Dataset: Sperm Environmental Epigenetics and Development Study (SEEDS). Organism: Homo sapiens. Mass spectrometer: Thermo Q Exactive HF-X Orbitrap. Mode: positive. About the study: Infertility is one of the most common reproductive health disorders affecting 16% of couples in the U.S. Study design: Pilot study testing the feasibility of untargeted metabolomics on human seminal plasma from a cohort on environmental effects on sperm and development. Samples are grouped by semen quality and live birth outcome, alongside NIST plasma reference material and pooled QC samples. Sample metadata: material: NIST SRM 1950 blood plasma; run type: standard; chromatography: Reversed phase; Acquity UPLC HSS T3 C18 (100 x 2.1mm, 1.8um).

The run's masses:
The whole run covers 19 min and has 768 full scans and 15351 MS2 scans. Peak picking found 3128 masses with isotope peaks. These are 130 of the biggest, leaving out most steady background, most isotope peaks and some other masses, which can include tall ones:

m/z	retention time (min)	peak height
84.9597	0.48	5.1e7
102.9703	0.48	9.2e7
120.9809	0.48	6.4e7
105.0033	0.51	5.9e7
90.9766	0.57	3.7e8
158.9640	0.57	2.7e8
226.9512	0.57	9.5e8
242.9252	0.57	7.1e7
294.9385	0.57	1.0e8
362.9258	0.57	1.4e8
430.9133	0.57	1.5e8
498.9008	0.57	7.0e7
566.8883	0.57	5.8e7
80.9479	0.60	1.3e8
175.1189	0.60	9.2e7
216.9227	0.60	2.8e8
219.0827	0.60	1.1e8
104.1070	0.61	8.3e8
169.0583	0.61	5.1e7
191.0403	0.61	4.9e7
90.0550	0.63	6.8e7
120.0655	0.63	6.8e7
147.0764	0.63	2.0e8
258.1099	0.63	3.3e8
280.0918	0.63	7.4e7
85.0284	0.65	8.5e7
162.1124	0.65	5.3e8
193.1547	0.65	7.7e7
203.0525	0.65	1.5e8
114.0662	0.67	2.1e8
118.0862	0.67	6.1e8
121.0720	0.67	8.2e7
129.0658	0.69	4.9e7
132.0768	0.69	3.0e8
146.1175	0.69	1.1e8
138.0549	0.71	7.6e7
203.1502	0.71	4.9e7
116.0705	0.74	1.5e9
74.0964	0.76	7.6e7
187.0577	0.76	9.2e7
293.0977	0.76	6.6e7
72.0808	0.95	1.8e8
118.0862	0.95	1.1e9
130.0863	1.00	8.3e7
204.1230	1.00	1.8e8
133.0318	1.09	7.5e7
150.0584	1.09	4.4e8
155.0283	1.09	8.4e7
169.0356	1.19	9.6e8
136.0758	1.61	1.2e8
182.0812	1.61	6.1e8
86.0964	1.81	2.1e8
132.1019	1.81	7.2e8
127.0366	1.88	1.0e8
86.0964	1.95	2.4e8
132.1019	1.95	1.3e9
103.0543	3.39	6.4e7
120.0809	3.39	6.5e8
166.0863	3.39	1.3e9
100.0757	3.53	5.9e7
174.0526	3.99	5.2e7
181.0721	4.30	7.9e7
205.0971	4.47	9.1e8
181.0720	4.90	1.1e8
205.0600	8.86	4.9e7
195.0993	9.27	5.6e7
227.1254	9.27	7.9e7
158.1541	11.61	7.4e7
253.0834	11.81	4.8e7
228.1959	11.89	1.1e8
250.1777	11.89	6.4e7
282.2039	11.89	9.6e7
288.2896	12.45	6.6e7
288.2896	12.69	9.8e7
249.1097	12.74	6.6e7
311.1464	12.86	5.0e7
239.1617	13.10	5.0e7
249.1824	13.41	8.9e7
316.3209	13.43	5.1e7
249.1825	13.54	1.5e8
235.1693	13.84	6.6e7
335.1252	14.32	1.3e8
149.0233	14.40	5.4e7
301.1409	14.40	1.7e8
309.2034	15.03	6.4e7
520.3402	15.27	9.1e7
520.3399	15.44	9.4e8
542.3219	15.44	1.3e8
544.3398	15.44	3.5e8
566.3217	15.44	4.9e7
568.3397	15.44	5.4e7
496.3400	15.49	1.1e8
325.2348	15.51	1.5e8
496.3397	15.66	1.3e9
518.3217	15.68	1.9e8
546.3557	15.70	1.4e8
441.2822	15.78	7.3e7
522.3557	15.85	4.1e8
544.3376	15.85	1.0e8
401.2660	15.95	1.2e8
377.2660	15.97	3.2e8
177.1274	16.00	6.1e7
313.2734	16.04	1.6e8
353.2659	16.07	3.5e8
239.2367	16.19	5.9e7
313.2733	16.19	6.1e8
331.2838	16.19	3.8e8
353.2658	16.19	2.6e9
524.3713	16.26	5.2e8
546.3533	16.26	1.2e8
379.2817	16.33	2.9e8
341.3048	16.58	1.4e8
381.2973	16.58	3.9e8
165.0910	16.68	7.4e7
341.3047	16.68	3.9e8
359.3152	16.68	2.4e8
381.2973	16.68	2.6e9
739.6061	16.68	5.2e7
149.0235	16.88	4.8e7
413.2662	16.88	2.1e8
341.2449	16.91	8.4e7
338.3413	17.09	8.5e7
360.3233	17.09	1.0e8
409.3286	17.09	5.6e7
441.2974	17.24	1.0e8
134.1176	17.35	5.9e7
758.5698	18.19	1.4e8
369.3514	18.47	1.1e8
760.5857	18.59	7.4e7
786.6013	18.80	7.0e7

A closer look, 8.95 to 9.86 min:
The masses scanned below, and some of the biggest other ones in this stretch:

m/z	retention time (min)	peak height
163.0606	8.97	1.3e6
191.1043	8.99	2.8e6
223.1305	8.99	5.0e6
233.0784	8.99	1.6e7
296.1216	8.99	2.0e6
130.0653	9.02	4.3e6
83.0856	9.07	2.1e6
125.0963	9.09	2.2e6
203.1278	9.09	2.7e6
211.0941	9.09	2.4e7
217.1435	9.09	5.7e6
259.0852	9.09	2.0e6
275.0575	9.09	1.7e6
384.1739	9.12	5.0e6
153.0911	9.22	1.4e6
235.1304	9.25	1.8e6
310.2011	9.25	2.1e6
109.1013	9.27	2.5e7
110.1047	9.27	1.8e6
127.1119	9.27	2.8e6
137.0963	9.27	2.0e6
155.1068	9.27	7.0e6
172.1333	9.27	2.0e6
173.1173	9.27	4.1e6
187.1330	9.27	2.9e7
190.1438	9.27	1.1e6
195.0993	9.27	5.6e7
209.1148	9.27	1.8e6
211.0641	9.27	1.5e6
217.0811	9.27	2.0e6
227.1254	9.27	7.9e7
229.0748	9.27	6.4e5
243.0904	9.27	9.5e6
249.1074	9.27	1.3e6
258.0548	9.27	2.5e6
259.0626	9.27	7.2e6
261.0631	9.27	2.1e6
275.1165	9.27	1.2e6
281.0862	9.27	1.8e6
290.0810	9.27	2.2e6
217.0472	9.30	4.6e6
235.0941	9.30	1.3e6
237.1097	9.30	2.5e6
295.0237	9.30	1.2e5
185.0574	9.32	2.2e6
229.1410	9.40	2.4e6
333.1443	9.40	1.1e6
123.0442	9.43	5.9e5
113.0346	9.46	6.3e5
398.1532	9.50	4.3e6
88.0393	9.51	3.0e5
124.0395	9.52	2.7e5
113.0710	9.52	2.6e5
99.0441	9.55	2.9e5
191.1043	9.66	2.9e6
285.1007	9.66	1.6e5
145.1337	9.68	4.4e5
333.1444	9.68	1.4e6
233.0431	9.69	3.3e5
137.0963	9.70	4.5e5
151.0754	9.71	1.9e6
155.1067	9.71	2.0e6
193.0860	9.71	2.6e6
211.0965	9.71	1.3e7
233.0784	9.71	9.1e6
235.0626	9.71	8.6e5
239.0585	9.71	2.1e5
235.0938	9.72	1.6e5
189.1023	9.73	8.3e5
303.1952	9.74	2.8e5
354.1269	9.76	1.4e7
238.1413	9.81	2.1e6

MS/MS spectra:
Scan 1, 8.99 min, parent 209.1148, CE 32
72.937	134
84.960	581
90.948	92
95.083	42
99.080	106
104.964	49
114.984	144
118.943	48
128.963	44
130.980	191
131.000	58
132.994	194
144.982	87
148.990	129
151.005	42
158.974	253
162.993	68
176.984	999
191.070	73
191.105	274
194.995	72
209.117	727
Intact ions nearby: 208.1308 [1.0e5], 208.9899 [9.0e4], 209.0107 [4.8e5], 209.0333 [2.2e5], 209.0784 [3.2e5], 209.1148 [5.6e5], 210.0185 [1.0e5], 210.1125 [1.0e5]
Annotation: Small ions: 99.080 C6H11O+. No confident formula. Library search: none. The spectrum may be mixed.

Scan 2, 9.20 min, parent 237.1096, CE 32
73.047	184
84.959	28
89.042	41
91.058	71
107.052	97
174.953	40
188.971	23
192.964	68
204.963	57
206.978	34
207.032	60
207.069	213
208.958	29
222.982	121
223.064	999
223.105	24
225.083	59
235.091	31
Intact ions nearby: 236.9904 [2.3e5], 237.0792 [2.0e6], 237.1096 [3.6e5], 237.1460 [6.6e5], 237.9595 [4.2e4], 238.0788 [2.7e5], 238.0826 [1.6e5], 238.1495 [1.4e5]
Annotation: Reads as siloxane background ion. Estimated probability 0.95. The spectrum may be mixed.

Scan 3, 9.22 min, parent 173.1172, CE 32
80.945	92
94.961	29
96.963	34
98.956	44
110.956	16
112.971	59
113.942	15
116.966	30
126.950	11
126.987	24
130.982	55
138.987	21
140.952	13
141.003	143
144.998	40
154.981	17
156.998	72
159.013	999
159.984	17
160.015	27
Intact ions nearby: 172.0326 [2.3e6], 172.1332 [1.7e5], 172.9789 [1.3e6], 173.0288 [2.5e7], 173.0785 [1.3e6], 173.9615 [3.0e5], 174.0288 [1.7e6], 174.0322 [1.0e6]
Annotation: The ion is C9H17O3+. Possibly formed in the source. Some main peaks are unassigned, so the spectrum may be mixed. The spectrum may be mixed.

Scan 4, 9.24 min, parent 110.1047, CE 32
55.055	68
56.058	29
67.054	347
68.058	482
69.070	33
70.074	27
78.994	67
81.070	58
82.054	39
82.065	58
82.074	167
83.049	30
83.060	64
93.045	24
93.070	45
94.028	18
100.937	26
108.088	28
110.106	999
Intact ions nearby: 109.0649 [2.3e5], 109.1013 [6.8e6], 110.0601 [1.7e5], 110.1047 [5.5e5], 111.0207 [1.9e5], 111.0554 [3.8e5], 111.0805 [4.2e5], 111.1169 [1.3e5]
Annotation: Precursor loses C2H4 to 82.074, C3H6 to 68.058. No confident formula. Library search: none.

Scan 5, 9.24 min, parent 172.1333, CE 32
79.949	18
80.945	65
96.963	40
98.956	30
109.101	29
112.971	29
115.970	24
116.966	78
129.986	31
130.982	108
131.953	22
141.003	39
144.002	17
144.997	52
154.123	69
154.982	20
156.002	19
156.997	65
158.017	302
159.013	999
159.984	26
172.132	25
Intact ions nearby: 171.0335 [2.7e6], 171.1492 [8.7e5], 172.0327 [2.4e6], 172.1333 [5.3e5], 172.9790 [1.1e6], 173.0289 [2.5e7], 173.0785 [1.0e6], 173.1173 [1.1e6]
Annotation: The ion is C9H18NO2+. Another ion of the same compound would help confirm this. Some main peaks are unassigned, so the spectrum may be mixed. The spectrum may be mixed.

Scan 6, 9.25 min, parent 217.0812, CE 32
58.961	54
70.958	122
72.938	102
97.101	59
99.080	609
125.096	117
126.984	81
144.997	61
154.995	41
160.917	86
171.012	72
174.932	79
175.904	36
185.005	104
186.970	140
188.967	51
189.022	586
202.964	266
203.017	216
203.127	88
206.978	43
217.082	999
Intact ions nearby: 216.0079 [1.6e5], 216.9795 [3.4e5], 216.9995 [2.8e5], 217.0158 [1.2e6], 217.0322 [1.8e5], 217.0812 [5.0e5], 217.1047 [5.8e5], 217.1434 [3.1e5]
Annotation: Elutes with scan 3, and the two masses fit one molecule, C9H16O3, as [M+H]+ there and [M+2Na-H]+ here. Going by this scan only: No confident formula. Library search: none. The spectrum may be mixed.

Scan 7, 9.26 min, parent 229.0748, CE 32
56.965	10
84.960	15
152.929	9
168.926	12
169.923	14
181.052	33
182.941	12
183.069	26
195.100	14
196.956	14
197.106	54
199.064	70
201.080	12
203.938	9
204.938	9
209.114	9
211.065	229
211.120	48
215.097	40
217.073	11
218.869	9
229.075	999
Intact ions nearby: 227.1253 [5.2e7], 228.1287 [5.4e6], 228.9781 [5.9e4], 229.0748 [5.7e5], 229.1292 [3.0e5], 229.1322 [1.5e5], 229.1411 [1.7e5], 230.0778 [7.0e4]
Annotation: Precursor loses H2O to 211.065, CH2O to 199.064. No confident formula. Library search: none. The spectrum may be mixed.

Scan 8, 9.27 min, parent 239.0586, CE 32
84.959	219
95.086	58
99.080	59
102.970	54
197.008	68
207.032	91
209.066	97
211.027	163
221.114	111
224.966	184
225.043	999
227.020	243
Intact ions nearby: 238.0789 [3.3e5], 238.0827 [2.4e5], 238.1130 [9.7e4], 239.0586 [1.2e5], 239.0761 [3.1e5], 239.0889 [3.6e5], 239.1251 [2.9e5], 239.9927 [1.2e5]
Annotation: Small ions: 99.080 C6H11O+. No confident formula. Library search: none. The spectrum may be mixed.

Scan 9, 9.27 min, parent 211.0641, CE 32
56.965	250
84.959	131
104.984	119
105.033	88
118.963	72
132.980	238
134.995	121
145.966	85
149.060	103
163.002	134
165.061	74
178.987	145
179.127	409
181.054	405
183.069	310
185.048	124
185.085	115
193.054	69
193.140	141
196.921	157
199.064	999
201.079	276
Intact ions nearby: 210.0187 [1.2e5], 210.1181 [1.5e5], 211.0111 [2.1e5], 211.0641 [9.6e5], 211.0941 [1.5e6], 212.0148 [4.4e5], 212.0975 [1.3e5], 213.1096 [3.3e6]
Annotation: Precursor loses CO to 183.069, CH2O to 181.054. No confident formula. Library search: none. The spectrum may be mixed.

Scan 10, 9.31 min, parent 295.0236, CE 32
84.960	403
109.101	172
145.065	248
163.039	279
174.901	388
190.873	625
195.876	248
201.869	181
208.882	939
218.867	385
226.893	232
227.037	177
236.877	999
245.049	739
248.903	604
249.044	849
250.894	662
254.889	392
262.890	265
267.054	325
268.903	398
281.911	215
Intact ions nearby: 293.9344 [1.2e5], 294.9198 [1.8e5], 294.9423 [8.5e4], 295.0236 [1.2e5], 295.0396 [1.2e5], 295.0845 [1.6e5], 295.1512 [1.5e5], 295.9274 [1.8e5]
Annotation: Reads as inorganic or metal-containing ion. Estimated probability 0.65. The spectrum may be mixed.

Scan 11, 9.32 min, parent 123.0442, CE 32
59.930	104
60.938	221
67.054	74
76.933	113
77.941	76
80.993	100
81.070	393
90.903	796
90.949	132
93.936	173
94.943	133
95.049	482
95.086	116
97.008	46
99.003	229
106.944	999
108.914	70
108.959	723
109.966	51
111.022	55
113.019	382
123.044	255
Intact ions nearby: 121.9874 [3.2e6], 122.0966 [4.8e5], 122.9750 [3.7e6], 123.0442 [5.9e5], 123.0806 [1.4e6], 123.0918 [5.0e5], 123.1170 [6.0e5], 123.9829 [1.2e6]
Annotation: Ion formula probably C7H7O2+. Possibly formed in the source. Some main peaks are unassigned, so the spectrum may be mixed. The spectrum may be mixed.

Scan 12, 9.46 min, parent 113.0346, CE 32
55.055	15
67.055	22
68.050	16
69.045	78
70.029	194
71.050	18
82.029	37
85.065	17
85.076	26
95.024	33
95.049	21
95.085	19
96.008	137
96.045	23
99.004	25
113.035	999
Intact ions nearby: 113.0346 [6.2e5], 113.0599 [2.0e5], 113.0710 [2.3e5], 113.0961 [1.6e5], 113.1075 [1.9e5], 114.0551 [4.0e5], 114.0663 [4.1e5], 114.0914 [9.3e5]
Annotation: [M+H]+ of C4H4N2O2; best candidate, uncertain: Uracil, O=c1cc[nH]c(=O)[nH]1. Estimated probability 0.65. The spectrum may be mixed.
Candidates for C4H4N2O2 [M+H]+, with the chance of each: Uracil, O=c1cc[nH]c(=O)[nH]1: 65%; something else: 35%
Peaks: 69.045: C3H5N2+ (CO2 lost); 70.029: C3H4NO+ (HNCO lost); 95.024: C4H3N2O+ (H2O lost); 96.008: C4H2NO2+ (NH3 lost); 113.035: precursor

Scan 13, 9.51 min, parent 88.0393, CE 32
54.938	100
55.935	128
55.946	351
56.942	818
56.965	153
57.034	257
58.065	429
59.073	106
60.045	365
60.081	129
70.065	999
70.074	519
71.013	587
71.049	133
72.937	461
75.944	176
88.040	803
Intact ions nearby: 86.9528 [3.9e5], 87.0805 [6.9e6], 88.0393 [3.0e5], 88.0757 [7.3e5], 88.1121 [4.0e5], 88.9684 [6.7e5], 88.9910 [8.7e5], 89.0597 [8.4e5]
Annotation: Ion C3H6NO2+, likely [M+H]+ of C3H5NO2; structure open. The spectrum may be mixed.

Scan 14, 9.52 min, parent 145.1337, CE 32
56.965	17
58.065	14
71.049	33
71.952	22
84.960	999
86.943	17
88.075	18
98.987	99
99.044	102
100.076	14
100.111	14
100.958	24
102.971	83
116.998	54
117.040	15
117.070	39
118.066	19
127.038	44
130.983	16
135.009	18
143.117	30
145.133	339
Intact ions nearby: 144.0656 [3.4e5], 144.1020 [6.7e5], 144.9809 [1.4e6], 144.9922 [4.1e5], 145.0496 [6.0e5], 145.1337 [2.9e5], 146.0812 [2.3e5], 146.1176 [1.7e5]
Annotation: Ion formula probably C7H17N2O+. Some main peaks are unassigned, so the spectrum may be mixed. The spectrum may be mixed.

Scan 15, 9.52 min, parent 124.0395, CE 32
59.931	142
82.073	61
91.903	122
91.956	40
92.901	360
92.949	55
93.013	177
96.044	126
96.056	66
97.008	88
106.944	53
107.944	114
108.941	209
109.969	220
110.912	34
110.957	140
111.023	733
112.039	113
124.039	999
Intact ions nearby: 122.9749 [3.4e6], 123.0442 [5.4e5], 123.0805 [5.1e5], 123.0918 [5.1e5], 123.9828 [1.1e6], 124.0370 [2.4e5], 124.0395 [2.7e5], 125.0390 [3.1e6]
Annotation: Ion formula probably C6H6NO2+. The call may need more than this one scan. Some main peaks are unassigned, so the spectrum may be mixed. The spectrum may be mixed.

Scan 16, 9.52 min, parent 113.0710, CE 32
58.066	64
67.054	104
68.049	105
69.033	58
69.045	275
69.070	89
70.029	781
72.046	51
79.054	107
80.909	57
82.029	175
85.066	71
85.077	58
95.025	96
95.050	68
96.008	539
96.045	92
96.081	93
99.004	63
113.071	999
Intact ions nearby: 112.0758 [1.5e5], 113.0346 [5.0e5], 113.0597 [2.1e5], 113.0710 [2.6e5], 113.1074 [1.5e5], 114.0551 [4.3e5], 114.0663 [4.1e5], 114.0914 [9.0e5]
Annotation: Ion C5H9N2O+, likely [M+H]+ of C5H8N2O; structure open. Estimated probability 0.73. The spectrum may be mixed.
Peaks: 68.049: C4H6N+ (CH3NO lost); 69.033: C4H5O+ (CH4N2 lost); 69.045: C3H5N2+ (C2H4O lost); 70.029: C3H4NO+ (C2H5N lost); 82.029: C4H4NO+ (CH5N lost); 85.077: C4H9N2+ (CO lost); 96.045: C5H6NO+ (NH3 lost); 113.071: precursor

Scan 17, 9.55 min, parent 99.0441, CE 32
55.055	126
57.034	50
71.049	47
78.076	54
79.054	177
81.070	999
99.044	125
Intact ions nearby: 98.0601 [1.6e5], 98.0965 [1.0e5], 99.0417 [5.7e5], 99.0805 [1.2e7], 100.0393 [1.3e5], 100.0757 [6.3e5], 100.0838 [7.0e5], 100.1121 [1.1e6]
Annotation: Ion formula probably C5H7O2+. The call may need more than this one scan. The spectrum may be mixed.

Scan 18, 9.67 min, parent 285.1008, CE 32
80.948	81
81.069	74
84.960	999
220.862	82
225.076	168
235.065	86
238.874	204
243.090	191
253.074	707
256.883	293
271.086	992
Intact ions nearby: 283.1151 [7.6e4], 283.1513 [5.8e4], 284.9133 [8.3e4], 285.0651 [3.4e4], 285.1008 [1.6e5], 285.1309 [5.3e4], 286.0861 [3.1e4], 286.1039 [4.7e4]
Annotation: Precursor loses CH4O to 253.074. No confident formula. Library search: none. The spectrum may be mixed.

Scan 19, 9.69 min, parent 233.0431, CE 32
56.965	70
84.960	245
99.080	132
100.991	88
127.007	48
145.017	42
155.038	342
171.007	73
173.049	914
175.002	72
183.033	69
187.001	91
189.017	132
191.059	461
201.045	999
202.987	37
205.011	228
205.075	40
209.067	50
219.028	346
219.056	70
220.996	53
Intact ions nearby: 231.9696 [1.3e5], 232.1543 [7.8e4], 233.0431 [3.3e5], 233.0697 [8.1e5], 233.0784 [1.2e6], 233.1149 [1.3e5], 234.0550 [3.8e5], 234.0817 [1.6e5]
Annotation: No confident formula. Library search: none. The spectrum may be mixed.

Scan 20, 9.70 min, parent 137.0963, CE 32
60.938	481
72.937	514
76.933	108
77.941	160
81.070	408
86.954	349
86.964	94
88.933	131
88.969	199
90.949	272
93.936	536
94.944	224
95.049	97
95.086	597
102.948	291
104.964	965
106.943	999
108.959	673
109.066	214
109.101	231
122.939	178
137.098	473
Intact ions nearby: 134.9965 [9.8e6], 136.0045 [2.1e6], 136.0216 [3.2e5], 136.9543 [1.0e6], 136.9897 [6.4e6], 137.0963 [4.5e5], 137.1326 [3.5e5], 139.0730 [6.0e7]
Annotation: Ion formula probably C9H13O+. Some main peaks are unassigned, so the spectrum may be mixed. The spectrum may be mixed.

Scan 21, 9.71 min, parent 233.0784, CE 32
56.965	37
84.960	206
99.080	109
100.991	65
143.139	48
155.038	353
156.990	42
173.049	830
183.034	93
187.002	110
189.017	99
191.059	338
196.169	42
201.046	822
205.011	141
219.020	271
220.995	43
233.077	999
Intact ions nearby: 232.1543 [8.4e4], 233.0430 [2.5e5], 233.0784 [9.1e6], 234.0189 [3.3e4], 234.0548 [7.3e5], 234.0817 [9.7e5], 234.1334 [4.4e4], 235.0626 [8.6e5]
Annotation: The ion is C11H14NaO4+. Another ion of the same compound would help confirm this. Some main peaks are unassigned, so the spectrum may be mixed.

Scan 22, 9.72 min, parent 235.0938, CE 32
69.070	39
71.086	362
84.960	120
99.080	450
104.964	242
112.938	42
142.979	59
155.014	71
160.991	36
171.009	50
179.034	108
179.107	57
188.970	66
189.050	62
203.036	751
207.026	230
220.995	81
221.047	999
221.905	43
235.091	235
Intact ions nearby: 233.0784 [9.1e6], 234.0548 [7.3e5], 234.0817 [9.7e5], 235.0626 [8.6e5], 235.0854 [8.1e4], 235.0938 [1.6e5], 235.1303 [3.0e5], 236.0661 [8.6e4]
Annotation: Small ions: 99.080 C6H11O+, 71.086 C5H11+. No confident formula. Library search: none. The spectrum may be mixed.

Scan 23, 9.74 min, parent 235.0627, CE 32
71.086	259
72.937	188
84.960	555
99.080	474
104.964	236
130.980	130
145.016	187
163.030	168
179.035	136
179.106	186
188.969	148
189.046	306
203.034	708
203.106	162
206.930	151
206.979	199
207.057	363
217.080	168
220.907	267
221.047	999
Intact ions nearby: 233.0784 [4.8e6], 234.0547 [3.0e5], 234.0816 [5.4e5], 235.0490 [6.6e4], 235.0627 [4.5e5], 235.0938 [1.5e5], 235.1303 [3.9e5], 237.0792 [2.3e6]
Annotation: Small ions: 99.080 C6H11O+, 71.086 C5H11+. No confident formula. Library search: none. The spectrum may be mixed.

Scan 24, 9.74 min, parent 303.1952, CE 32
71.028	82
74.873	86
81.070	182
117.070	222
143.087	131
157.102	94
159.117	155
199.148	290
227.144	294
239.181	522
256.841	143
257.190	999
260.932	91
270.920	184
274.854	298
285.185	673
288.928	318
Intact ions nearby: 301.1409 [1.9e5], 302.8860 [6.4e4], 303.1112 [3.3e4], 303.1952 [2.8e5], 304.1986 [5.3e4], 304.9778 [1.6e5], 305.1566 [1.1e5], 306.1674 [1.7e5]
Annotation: Precursor loses H2O to 285.185, CH2O2 to 257.190. Small ions: 117.070 C9H9+, 81.070 C6H9+. No confident formula. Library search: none.

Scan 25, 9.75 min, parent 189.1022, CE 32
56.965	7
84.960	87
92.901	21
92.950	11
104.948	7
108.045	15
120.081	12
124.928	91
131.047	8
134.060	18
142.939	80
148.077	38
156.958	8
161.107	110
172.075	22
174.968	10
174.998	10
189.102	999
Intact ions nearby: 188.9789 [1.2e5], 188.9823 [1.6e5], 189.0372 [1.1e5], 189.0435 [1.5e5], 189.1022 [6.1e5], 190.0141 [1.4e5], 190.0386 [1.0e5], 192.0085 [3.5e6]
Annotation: Ion formula probably C11H13N2O+. The spectrum may be mixed.

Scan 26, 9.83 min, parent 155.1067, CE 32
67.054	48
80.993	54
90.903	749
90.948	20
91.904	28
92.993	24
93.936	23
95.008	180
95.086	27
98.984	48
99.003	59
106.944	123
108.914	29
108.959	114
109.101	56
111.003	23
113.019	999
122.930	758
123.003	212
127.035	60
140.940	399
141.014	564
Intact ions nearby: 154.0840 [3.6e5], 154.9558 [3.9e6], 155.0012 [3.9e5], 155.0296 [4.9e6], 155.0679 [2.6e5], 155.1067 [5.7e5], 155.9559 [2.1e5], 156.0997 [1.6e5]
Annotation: The ion is C9H15O2+. Possibly formed in the source. Some main peaks are unassigned, so the spectrum may be mixed. The spectrum may be mixed.

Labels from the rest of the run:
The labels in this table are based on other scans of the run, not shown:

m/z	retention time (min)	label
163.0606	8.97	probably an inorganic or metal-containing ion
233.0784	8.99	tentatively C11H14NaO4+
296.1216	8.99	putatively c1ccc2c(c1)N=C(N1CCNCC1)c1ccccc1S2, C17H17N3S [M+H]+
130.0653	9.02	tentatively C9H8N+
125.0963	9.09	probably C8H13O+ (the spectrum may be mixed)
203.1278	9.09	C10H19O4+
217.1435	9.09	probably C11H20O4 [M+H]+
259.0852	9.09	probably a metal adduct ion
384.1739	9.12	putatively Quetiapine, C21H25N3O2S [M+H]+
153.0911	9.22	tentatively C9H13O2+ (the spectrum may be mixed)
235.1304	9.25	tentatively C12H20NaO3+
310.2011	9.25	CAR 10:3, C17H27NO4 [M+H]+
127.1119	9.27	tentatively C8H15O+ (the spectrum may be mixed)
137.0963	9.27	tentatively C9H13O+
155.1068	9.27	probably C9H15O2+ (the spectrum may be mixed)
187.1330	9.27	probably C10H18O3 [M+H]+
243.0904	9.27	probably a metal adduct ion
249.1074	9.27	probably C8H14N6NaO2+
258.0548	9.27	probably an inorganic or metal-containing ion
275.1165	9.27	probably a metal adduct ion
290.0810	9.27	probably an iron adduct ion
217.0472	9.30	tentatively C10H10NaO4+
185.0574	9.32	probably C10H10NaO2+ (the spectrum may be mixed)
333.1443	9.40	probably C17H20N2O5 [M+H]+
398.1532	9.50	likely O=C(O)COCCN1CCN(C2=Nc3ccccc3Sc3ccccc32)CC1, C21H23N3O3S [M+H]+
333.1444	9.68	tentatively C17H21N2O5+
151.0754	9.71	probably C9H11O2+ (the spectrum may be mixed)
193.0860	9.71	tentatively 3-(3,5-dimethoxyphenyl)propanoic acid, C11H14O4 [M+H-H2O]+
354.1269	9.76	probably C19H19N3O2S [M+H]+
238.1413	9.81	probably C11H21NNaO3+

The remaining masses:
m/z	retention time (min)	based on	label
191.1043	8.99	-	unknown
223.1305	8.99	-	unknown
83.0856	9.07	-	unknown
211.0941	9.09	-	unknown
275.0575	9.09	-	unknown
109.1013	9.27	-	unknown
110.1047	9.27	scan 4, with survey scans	probably an isotope peak of 109.1013
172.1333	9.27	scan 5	probably C9H18NO2+ (the spectrum may be mixed)
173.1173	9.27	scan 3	probably C9H17O3+ (the spectrum may be mixed), which with 195.0993, 190.1438 and 217.0811 fits [M+H]+ of C9H16O3
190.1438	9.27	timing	probably [M+NH4]+ of the molecule that gives 173.1173 (C9H16O3)
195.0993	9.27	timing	probably [M+Na]+ of the molecule that gives 173.1173 (C9H16O3)
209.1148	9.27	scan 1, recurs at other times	unknown (perhaps background, or a peak's tail)
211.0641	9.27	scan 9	unknown
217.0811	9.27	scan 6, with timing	probably [M+2Na-H]+ of the molecule that gives 173.1173 (C9H16O3)
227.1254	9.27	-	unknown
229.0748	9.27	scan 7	unknown
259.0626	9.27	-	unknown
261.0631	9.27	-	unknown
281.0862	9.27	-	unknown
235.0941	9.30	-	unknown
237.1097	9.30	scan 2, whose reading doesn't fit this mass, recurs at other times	unknown (perhaps background, or a peak's tail)
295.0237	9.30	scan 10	probably an inorganic or metal-containing ion
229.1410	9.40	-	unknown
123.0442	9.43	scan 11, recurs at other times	tentatively C7H7O2+ (the spectrum may be mixed) (perhaps background, or a peak's tail)
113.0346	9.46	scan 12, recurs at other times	tentatively Uracil, C4H4N2O2 [M+H]+ (the spectrum may be mixed) (perhaps background, or a peak's tail)
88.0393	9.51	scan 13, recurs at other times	probably C3H5NO2 [M+H]+ (the spectrum may be mixed) (perhaps background, or a peak's tail)
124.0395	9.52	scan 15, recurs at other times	tentatively C6H6NO2+ (the spectrum may be mixed) (perhaps background, or a peak's tail)
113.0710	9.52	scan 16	probably C5H8N2O [M+H]+ (the spectrum may be mixed)
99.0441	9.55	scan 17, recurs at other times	tentatively C5H7O2+ (the spectrum may be mixed) (perhaps background, or a peak's tail)
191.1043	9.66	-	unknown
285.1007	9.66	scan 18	unknown
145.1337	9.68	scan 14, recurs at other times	tentatively C7H17N2O+ (the spectrum may be mixed) (perhaps background, or a peak's tail)
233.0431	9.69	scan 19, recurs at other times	unknown (perhaps background, or a peak's tail)
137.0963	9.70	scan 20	tentatively C9H13O+ (the spectrum may be mixed)
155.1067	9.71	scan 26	probably C9H15O2+ (the spectrum may be mixed)
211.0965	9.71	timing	probably [M+H]+ of the molecule that gives 193.0860 (tentatively 3-(3,5-dimethoxyphenyl)propanoic acid)
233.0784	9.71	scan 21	probably C11H14NaO4+ (the spectrum may be mixed)
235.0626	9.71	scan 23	unknown
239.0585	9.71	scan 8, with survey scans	probably an isotope peak of 237.0631
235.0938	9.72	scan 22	unknown
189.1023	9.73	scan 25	tentatively C11H13N2O+ (the spectrum may be mixed)
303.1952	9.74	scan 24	unknown

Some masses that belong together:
- At 9.27 min, 4 masses probably come from one molecule, C9H16O3: 173.1173 [M+H]+, 195.0993 [M+Na]+, 190.1438 [M+NH4]+ and 217.0811 [M+2Na-H]+.
- At 9.71 min, 2 masses probably come from one molecule, tentatively 3-(3,5-dimethoxyphenyl)propanoic acid (C11H14O4): 193.0860 [M+H-H2O]+ and 211.0965 [M+H]+.